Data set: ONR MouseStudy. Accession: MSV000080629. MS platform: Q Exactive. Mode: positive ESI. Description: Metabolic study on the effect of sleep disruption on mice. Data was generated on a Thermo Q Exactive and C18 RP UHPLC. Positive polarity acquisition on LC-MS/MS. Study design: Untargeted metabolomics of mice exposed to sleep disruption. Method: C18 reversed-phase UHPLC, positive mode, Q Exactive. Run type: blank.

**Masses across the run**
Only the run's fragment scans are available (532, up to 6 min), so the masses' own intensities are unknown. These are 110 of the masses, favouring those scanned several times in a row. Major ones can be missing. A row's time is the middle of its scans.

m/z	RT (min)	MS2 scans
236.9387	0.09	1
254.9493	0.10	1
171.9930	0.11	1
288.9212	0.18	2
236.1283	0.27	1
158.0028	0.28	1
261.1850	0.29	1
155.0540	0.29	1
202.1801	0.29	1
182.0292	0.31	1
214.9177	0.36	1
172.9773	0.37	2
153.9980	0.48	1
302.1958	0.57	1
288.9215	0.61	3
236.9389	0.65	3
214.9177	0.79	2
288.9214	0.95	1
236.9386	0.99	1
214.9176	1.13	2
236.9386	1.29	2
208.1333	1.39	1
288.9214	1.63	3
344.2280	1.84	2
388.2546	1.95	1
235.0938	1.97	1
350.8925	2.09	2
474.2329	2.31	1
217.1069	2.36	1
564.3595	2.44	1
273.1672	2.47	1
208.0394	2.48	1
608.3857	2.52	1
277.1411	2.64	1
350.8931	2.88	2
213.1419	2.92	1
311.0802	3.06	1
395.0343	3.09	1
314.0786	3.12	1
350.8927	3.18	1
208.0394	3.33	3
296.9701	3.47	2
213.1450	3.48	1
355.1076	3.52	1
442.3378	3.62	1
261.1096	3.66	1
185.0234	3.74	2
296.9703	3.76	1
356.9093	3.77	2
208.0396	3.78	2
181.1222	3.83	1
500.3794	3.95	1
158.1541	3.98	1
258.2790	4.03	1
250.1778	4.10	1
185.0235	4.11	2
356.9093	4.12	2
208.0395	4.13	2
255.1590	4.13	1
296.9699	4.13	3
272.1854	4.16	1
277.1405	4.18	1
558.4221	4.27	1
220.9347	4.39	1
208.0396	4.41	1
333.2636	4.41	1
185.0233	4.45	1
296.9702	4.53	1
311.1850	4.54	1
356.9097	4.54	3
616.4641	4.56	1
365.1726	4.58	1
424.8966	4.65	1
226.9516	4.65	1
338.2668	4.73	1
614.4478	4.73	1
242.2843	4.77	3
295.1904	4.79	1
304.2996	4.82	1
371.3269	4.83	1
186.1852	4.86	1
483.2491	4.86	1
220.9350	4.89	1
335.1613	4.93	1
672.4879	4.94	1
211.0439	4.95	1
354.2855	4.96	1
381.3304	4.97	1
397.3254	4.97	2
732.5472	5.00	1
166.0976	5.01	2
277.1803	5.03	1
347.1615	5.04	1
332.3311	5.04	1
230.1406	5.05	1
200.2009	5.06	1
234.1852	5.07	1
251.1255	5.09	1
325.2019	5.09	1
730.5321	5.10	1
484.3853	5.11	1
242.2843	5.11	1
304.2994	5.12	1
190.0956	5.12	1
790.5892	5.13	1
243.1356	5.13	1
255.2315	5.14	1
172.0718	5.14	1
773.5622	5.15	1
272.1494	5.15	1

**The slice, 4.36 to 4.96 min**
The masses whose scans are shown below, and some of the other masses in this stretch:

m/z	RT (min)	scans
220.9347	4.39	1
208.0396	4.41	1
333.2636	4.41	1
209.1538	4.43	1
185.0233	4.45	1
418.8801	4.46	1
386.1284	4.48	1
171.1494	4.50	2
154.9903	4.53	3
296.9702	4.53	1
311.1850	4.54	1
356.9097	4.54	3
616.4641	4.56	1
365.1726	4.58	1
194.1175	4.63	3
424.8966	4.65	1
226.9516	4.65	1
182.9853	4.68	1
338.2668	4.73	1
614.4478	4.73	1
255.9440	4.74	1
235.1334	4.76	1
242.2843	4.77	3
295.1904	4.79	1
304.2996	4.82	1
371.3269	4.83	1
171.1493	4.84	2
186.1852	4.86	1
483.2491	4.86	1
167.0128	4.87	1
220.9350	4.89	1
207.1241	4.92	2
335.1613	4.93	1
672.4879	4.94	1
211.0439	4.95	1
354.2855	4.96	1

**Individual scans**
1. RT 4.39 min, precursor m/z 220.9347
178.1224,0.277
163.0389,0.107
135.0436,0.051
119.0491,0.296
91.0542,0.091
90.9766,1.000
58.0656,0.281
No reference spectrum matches. No confident formula.

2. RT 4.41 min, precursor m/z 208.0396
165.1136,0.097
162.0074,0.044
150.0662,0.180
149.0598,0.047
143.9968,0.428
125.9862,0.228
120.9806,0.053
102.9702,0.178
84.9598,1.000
Likely calcium adduct ion: CaC7H10N3O2+. Estimated probability 0.80.

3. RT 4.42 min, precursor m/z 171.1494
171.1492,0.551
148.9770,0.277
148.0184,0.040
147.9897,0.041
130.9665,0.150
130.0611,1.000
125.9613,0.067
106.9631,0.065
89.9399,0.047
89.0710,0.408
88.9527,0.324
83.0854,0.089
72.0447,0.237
Likely formula C9H18N2O ([M+H]+, ion C9H19N2O+). Some main peaks are unassigned, so the spectrum may be mixed.

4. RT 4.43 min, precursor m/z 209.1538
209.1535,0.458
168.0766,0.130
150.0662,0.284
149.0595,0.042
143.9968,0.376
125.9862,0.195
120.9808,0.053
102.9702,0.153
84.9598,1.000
Best ion formula, uncertain: C13H21O2+. This ion alone may not settle the call. Some main peaks are unassigned, so the spectrum may be mixed.

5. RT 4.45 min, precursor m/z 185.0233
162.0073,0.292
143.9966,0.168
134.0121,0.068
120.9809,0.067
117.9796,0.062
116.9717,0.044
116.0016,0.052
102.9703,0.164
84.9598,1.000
Likely calcium adduct ion: CaC5H9N2O3+. Estimated probability 0.93.

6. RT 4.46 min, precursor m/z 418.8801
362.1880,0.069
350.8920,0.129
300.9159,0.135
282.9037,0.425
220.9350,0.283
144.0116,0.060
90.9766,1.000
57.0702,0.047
Reads as inorganic or metal-containing ion. Estimated probability 0.80.

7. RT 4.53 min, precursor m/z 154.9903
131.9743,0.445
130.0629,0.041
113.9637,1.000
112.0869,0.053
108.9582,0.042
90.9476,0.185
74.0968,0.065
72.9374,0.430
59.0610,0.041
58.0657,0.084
Reads as inorganic or metal-containing ion. Estimated probability 0.80.

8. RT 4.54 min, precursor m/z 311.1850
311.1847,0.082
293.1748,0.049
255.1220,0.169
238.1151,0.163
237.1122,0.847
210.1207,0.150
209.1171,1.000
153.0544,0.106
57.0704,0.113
Likely formula C17H26O5 ([M+H]+, ion C17H27O5+). Estimated probability 0.82.
Peak formulas, by exact mass:
- 311.1847 C17H27O5+ precursor
- 293.1748 C17H25O4+ (loss of H2O)
- 255.1220 C13H19O5+ (loss of C4H8)
- 237.1122 C13H17O4+ (loss of C4H10O)
- 209.1171 C12H17O3+
- 153.0544 C8H9O3+
- 57.0704 C4H9+

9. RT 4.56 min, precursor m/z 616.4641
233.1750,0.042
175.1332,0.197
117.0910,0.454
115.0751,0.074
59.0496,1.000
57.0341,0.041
[M+NH4]+ of C30H62O11, probably PPG (10), CC(O)COC(C)COC(C)COC(C)COC(C)COC(C)COC(C)COC(C)COC(C)COC(C)CO. Estimated probability 0.81.
Structure candidates for C30H62O11 [M+NH4]+, most likely first:
- PPG (10), CC(O)COC(C)COC(C)COC(C)COC(C)COC(C)COC(C)COC(C)COC(C)COC(C)CO (0.81)
- CC(O)COC(C)COC(C)COC(C)COC(C)COCC(C)OCC(C)OCC(C)OCC(C)OCC(C)O (0.06)
- something else (0.13)
Peak formulas, by exact mass:
- 233.1750 C12H25O4+
- 175.1332 C9H19O3+
- 117.0910 C6H13O2+
- 115.0751 C6H11O2+
- 59.0496 C3H7O+
- 57.0341 C3H5O+

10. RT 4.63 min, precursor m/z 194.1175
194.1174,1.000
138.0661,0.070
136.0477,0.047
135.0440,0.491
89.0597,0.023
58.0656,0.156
[M]+ of C11H16NO2; best candidate, uncertain: (4-carboxyphenyl)methyl-trimethylazanium, C[N+](C)(C)Cc1ccc(C(=O)O)cc1. Estimated probability 0.56.
Structure candidates for C11H16NO2 [M]+, most likely first:
- (4-carboxyphenyl)methyl-trimethylazanium, C[N+](C)(C)Cc1ccc(C(=O)O)cc1 (0.56)
- (3-carboxyphenyl)methyl-trimethylazanium, C[N+](C)(C)Cc1cccc(C(=O)O)c1 (0.06)
- something else (0.38)
Peak formulas, by exact mass:
- 194.1174 C11H16NO2+ precursor
- 135.0440 C8H7O2+ (loss of C3H9N)
- 58.0656 C3H8N+

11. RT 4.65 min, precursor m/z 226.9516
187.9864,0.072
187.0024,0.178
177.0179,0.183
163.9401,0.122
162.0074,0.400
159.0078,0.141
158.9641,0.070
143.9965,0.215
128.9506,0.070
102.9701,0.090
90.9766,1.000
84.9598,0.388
Reads as salt cluster ion. Estimated probability 0.94.

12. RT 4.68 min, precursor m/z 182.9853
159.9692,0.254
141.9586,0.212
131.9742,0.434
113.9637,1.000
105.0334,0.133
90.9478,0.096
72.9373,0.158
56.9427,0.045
Reads as inorganic or metal-containing ion. Estimated probability 0.80.

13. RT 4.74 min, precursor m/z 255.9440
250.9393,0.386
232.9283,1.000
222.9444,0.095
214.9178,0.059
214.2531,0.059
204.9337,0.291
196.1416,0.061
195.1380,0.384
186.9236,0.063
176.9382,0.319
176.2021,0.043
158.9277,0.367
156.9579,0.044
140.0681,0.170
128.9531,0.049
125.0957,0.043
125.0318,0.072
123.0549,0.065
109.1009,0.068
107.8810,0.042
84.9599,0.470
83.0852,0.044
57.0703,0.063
Reads as inorganic or metal-containing ion. Estimated probability 0.80.

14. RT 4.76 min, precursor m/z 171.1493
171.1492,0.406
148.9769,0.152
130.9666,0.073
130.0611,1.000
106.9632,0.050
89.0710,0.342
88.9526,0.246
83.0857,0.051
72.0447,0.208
Likely formula C9H18N2O ([M+H]+, ion C9H19N2O+). Some main peaks are unassigned, so the spectrum may be mixed.

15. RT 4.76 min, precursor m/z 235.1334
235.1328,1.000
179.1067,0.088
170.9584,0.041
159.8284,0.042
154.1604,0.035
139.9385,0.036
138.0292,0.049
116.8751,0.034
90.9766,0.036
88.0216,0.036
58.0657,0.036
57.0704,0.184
Composition C14H19O3+; not identified further. A better scan would help confirm this.

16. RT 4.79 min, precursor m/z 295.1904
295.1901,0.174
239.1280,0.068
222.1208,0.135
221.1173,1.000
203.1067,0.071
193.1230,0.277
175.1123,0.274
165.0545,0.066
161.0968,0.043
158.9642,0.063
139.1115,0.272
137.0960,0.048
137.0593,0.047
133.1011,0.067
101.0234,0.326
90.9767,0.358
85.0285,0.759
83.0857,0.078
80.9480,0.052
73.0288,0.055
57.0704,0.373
Likely formula C17H26O4 ([M+H]+, ion C17H27O4+). Estimated probability 0.86.
Peak formulas, by exact mass:
- 295.1901 C17H27O4+ precursor
- 239.1280 C13H19O4+ (loss of C4H8)
- 221.1173 C13H17O3+ (loss of C4H10O)
- 193.1230 C12H17O2+
- 175.1123 C12H15O+
- 165.0545 C9H9O3+
- 161.0968 C11H13O+
- 139.1115 C9H15O+
- 137.0960 C9H13O+
- 137.0593 C8H9O2+
- 133.1011 C10H13+
- 101.0234 C4H5O3+
- 85.0285 C4H5O2+
- 83.0857 C6H11+
- 73.0288 C3H5O2+
- 57.0704 C4H9+

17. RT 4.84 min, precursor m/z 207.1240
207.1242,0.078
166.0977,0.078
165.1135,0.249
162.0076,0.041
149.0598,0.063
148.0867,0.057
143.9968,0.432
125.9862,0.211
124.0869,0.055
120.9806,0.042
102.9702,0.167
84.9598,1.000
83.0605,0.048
Composition C10H15N4O+; not identified further. This ion alone may not settle the call. Some main peaks are unassigned, so the spectrum may be mixed.

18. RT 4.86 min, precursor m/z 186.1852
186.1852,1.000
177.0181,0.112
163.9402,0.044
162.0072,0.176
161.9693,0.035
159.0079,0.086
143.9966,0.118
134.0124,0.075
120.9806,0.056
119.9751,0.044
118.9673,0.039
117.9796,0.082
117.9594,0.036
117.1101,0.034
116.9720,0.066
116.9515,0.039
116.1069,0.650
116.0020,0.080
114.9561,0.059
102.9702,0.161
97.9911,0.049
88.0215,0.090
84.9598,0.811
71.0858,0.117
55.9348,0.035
Likely formula C11H23NO ([M+H]+, ion C11H24NO+).

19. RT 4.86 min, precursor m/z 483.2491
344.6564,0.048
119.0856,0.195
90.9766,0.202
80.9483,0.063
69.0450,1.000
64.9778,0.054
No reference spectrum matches. No confident formula.

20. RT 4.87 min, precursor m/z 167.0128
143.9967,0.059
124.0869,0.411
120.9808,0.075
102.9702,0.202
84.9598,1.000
Likely calcium adduct ion: CaC5H7N2O2+. Estimated probability 0.89.

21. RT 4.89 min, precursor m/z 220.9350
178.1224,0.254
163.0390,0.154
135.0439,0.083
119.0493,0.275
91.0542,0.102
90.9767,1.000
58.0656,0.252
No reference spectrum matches. No confident formula.

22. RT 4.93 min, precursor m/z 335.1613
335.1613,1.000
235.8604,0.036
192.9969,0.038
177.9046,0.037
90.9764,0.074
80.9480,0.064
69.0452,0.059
Best ion formula, uncertain: C20H24NaO3+. This ion alone may not settle the call.

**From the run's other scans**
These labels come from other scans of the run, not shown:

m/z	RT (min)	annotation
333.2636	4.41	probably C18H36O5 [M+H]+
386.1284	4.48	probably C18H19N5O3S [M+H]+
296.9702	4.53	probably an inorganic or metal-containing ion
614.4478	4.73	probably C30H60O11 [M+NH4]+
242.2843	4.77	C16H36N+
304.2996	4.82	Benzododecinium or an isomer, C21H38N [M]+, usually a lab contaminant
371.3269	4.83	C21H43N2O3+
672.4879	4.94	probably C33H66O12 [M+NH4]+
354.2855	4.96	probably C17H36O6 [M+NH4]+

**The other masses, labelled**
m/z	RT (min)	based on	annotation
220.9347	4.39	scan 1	not assigned
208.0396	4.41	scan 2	probably a calcium adduct ion
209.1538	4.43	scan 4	tentatively C13H21O2+ (the spectrum may be mixed)
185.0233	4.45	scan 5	probably a calcium adduct ion
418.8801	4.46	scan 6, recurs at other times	probably an inorganic or metal-containing ion (perhaps background, or a peak's tail)
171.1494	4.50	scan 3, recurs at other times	probably C9H18N2O [M+H]+ (the spectrum may be mixed) (perhaps background, or a peak's tail)
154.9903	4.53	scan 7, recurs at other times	probably an inorganic or metal-containing ion (perhaps background, or a peak's tail)
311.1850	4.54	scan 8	probably C17H26O5 [M+H]+
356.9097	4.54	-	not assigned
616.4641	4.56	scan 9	likely PPG (10), C30H62O11 [M+NH4]+, usually a lab contaminant
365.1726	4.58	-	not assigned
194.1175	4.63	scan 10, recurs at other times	tentatively (4-carboxyphenyl)methyl-trimethylazanium, C11H16NO2 [M]+, usually a lab contaminant (perhaps background, or a peak's tail)
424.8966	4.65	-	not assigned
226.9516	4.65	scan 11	probably a salt cluster ion
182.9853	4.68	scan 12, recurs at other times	probably an inorganic or metal-containing ion (perhaps background, or a peak's tail)
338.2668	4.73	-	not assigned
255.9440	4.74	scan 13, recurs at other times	probably an inorganic or metal-containing ion (perhaps background, or a peak's tail)
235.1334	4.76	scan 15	probably C14H19O3+
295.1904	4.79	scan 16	probably C17H26O4 [M+H]+
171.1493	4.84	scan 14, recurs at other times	probably C9H18N2O [M+H]+ (the spectrum may be mixed) (perhaps background, or a peak's tail)
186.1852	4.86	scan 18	probably C11H23NO [M+H]+
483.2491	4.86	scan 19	not assigned
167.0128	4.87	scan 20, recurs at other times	probably a calcium adduct ion (perhaps background, or a peak's tail)
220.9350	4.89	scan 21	not assigned
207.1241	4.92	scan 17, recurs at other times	probably C10H15N4O+ (the spectrum may be mixed) (perhaps background, or a peak's tail)
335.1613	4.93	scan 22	tentatively C20H24NaO3+
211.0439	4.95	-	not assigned